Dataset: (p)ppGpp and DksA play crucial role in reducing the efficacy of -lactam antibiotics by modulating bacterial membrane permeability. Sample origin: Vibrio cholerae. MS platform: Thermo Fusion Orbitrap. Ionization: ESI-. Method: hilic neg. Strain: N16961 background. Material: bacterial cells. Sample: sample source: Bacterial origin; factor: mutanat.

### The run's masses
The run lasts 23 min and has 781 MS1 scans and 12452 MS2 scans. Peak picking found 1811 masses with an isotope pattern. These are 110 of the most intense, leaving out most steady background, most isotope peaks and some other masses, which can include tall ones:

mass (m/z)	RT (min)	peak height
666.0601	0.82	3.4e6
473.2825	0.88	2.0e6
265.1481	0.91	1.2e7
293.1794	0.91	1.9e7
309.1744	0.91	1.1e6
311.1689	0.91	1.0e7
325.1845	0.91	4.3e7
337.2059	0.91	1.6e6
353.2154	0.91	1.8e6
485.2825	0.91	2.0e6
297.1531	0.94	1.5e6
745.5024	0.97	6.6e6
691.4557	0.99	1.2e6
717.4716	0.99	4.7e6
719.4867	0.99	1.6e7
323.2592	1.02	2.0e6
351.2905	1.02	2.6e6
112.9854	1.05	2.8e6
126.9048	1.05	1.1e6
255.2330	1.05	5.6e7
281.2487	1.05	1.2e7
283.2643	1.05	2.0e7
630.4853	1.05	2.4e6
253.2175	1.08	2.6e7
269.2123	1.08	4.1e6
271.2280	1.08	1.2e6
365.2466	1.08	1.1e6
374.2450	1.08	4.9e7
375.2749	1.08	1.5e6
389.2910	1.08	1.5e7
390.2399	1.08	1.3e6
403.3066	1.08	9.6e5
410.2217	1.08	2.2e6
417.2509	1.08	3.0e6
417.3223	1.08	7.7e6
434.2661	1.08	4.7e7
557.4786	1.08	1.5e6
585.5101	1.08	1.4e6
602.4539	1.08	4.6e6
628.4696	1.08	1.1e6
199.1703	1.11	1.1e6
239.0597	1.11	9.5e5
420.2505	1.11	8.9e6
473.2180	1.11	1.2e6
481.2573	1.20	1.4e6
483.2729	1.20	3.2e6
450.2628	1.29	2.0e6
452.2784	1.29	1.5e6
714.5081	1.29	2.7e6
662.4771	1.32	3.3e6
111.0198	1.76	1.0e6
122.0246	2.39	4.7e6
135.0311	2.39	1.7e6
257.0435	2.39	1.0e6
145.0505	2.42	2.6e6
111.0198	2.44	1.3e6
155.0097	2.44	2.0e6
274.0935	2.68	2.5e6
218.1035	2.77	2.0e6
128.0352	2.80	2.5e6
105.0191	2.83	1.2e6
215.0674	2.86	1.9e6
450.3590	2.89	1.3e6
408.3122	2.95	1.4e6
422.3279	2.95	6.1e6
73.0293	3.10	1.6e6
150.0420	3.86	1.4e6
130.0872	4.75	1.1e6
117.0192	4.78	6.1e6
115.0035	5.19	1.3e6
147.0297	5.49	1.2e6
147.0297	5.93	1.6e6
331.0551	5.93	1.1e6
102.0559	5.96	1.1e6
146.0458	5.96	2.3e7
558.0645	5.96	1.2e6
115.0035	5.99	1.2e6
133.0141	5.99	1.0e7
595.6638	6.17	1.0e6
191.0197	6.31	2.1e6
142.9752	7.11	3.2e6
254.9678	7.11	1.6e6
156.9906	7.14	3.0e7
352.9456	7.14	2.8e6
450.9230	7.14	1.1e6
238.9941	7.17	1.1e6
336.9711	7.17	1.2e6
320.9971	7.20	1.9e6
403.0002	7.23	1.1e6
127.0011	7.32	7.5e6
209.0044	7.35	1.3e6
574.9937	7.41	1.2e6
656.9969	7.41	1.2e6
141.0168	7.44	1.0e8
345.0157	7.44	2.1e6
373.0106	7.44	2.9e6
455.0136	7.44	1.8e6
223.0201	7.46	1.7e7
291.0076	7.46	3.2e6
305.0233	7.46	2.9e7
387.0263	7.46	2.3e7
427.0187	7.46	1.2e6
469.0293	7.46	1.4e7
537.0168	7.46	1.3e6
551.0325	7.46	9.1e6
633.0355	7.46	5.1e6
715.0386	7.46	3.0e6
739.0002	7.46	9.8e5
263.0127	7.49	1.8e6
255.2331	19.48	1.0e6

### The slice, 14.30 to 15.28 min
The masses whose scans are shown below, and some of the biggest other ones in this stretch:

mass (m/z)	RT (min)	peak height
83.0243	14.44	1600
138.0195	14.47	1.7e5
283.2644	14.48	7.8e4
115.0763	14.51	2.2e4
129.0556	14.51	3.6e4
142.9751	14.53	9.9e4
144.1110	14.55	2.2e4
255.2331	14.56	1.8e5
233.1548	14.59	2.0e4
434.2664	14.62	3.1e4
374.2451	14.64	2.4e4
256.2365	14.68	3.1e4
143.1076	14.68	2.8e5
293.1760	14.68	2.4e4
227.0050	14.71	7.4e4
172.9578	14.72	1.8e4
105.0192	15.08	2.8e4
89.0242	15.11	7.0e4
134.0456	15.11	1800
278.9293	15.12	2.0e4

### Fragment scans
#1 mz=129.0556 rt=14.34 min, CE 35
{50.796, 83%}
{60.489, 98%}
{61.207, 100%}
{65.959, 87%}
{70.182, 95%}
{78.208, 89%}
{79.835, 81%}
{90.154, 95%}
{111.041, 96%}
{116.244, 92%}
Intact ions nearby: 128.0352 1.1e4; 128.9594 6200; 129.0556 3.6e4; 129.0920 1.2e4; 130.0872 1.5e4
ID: Ion formula C6H9O3-; adduct and structure open. A better scan would help confirm this. Some main peaks are unassigned, so the spectrum may be mixed.

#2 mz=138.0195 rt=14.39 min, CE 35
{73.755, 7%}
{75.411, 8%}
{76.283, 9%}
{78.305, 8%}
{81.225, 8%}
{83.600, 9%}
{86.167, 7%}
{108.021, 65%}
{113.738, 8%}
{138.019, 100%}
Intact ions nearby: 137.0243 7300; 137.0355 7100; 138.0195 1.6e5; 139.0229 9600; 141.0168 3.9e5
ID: Ion formula C6H4NO3-; adduct and structure open. A better scan would help confirm this.

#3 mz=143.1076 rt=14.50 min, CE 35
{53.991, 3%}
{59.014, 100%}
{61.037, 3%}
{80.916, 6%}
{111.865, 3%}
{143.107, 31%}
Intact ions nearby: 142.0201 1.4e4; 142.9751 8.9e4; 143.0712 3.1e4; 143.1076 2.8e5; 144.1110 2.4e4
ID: Ion C8H15O2-, likely [M-H]- of C8H16O2; structure open.
Candidates for C8H16O2 [M-H]-, with the chance of each:
- octanoate, CCCCCCCC(=O)O: 0.05
- Hexyl acetate, CCCCCCOC(C)=O: 0.05
- Valproic acid, CCCC(CCC)C(=O)O: 0.04
- 3,5-dimethylhexanoic acid, CC(C)CC(C)CC(=O)O: 0.03
- not listed: 0.83
Peak formulas, by exact mass:
- 59.014: C2H3O2- loss of C6H12
- 143.107: C8H15O2- (precursor)

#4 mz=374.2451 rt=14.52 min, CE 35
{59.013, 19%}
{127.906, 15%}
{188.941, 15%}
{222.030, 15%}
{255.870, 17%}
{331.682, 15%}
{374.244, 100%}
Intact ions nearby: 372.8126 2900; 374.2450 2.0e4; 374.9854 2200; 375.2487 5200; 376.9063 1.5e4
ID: Ion formula probably C21H32N3O3-. Another ion of the same compound would help confirm this.

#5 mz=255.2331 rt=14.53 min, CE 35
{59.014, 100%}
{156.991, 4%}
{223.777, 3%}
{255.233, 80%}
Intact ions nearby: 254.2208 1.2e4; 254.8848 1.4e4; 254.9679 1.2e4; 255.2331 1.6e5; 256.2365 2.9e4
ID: Ion C16H31O2-, likely [M-H]- of C16H32O2; structure open.
Candidates for C16H32O2 [M-H]-, with the chance of each:
- tetradecan-7-yl acetate, CCCCCCCC(CCCCCC)OC(C)=O: 0.09
- tetradecan-2-yl acetate, CCCCCCCCCCCCC(C)OC(C)=O: 0.08
- Tetradecyl acetate, CCCCCCCCCCCCCCOC(C)=O: 0.08
- tetradecan-6-yl acetate, CCCCCCCCC(CCCCC)OC(C)=O: 0.06
- tetradecan-4-yl acetate, CCCCCCCCCCC(CCC)OC(C)=O: 0.04
- not listed: 0.65
Peak formulas, by exact mass:
- 59.014: C2H3O2- loss of C14H28
- 255.233: C16H31O2- (precursor)

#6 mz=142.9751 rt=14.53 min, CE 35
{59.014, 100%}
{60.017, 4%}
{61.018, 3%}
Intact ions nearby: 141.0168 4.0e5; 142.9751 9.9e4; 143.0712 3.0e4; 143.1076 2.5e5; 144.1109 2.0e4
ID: Ion formula probably C2H4ClO5-. Another ion of the same compound would help confirm this. The spectrum may be mixed.

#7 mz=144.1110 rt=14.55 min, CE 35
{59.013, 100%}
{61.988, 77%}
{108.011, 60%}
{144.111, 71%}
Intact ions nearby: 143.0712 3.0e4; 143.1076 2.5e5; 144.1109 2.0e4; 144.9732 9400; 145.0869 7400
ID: Ion formula probably C8H15O2-. What was isolated is the M+1 isotope of that ion.

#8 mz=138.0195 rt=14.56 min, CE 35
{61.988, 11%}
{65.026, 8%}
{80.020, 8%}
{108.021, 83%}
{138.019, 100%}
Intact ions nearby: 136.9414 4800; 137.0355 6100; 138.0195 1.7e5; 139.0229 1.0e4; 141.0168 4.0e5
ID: Ion formula C6H4NO3-; adduct and structure open.

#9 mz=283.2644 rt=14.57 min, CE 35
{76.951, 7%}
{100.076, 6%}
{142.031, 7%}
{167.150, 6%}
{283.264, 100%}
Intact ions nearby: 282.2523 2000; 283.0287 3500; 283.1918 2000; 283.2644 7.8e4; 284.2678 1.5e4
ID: Ion formula probably C18H35O2-.

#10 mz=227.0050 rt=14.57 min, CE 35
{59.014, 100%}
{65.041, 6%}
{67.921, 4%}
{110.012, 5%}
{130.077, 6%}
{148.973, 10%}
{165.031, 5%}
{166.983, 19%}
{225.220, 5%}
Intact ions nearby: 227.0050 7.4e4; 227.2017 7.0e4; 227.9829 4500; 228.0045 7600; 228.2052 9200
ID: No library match. No confident formula. Mass differences fit C2H4O2 to 166.983.

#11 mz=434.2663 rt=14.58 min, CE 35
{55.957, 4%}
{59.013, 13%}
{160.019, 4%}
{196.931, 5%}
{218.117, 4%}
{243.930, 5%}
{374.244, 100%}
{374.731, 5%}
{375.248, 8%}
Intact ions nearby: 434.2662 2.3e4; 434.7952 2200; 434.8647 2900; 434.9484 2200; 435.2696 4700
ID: Ion C23H36N3O5-, likely [M+CH3COO]- of C21H33N3O3; structure open.
Candidates for C21H33N3O3 [M+CH3COO]-, with the chance of each:
- CC(C)(C)C(=O)Nc1cc(NC(=O)C(C)(C)C)cc(NC(=O)C(C)(C)C)c1: 0.41
- N-[3,5-bis(3-methylbutanoylamino)phenyl]-3-methylbutanamide, CC(C)CC(=O)Nc1cc(NC(=O)CC(C)C)cc(NC(=O)CC(C)C)c1: 0.04
- not listed: 0.55
Peak formulas, by exact mass:
- 59.013: C2H3O2-
- 374.244: C21H32N3O3- loss of C2H4O2

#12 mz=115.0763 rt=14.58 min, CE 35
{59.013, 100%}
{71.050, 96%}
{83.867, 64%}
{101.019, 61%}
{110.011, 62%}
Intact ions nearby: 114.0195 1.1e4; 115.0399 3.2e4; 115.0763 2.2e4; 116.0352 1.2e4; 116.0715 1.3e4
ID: Ion formula probably C6H11O2-. The spectrum may be mixed.
Peak formulas, by exact mass:
- 59.013: C2H3O2- loss of C4H8
- 71.050: C4H7O- loss of C2H4O

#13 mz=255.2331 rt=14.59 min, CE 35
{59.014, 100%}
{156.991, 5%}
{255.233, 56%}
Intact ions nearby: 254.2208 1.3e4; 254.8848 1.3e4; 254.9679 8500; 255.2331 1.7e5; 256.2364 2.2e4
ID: Ion C16H31O2-, likely [M-H]- of C16H32O2; structure open.
Candidates for C16H32O2 [M-H]-, with the chance of each:
- Tetradecyl acetate, CCCCCCCCCCCCCCOC(C)=O: 0.13
- not listed: 0.87
Peak formulas, by exact mass:
- 59.014: C2H3O2- loss of C14H28
- 255.233: C16H31O2- (precursor)

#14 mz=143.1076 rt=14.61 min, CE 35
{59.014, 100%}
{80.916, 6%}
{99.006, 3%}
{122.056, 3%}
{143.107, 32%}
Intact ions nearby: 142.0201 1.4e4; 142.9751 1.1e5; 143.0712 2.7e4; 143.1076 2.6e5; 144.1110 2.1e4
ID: Ion C8H15O2-, likely [M-H]- of C8H16O2; structure open.
Candidates for C8H16O2 [M-H]-, with the chance of each:
- octanoate, CCCCCCCC(=O)O: 0.33
- Hexyl acetate, CCCCCCOC(C)=O: 0.04
- not listed: 0.63
Peak formulas, by exact mass:
- 59.014: C2H3O2- loss of C6H12
- 143.107: C8H15O2- (precursor)

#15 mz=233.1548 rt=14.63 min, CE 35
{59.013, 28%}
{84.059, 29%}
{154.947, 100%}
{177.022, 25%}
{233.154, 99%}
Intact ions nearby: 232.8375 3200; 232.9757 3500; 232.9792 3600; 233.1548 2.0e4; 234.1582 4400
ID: Ion formula probably C15H21O2-.

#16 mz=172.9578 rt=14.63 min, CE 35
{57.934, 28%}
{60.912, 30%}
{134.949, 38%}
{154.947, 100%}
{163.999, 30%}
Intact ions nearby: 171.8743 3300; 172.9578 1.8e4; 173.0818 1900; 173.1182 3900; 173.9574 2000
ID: Reads as inorganic or metal-containing ion.

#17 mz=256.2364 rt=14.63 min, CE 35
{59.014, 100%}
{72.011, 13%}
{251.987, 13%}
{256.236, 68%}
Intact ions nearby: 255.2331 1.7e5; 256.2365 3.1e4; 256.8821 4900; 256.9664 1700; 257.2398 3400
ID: Ion C16H31O2-, likely [M-H]- of C16H32O2; structure open. What was isolated is the M+1 isotope of that ion.

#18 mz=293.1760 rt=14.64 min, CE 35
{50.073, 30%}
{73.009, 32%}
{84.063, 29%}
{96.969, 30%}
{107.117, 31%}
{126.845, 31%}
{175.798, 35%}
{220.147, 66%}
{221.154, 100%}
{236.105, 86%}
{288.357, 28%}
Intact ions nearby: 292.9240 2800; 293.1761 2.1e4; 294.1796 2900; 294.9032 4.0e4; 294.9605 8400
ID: Ion formula C17H25O4-; adduct and structure open. A better scan would help confirm this.
Peak formulas, by exact mass:
- 220.147: C14H20O2-•
- 221.154: C14H21O2- loss of C3H4O2
- 236.105: C13H16O4-•

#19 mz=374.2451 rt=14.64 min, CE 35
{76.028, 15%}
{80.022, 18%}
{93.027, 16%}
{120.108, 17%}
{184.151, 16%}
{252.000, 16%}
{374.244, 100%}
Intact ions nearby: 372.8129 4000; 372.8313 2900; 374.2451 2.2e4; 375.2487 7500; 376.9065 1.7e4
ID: Ion formula probably C21H32N3O3-. Another ion of the same compound would help confirm this.

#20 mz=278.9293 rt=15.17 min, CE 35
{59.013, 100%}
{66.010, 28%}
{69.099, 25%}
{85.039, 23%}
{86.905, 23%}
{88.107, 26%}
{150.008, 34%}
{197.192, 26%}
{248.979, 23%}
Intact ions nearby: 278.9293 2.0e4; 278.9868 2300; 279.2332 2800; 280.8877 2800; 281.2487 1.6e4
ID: Reads as salt cluster ion (C4H6O8ClNaK-). A better scan would help confirm this.

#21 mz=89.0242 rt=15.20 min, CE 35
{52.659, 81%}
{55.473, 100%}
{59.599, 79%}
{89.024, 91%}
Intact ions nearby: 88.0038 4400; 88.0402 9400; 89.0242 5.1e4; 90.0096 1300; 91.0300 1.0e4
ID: Ion formula C3H5O3-; adduct and structure open. May be an in-source fragment. Some main peaks are unassigned, so the spectrum may be mixed.

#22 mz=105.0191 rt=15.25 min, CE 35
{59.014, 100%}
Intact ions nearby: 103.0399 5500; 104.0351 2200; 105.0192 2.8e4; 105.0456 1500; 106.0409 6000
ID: Ion formula C3H5O4-; adduct and structure open. A better scan would help confirm this.
Peak formulas, by exact mass:
- 59.014: C2H3O2- loss of CH2O2

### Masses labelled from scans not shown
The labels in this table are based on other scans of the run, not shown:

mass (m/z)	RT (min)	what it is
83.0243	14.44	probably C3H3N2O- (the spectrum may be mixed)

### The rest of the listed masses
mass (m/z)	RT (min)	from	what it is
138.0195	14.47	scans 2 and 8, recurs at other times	probably C6H4NO3- (perhaps background, or a peak's tail)
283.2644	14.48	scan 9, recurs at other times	tentatively C18H35O2- (perhaps background, or a peak's tail)
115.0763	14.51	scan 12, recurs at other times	tentatively C6H11O2- (the spectrum may be mixed) (perhaps background, or a peak's tail)
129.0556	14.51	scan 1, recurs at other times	probably C6H9O3- (the spectrum may be mixed) (perhaps background, or a peak's tail)
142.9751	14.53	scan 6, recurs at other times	tentatively C2H4ClO5- (the spectrum may be mixed) (perhaps background, or a peak's tail)
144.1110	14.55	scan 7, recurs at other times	perhaps an isotope peak of C8H15O2- (perhaps background, or a peak's tail)
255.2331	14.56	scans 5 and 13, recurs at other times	probably C16H32O2 [M-H]- (perhaps background, or a peak's tail)
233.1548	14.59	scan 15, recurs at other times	tentatively C15H21O2- (perhaps background, or a peak's tail)
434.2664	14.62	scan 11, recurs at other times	probably C21H33N3O3 [M+CH3COO]- (perhaps background, or a peak's tail)
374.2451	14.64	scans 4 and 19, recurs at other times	tentatively C21H32N3O3- (perhaps background, or a peak's tail)
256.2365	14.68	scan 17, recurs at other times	perhaps an isotope peak of C16H31O2- (perhaps background, or a peak's tail)
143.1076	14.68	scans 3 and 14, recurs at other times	probably C8H16O2 [M-H]- (perhaps background, or a peak's tail)
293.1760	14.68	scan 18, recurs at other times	probably C17H25O4- (perhaps background, or a peak's tail)
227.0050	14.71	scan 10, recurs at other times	not assigned (perhaps background, or a peak's tail)
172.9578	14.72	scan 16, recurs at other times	probably an inorganic or metal-containing ion (perhaps background, or a peak's tail)
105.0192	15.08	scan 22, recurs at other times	probably C3H5O4- (perhaps background, or a peak's tail)
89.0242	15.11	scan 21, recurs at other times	probably C3H5O3- (the spectrum may be mixed) (perhaps background, or a peak's tail)
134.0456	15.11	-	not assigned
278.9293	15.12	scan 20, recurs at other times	probably a salt cluster ion (perhaps background, or a peak's tail)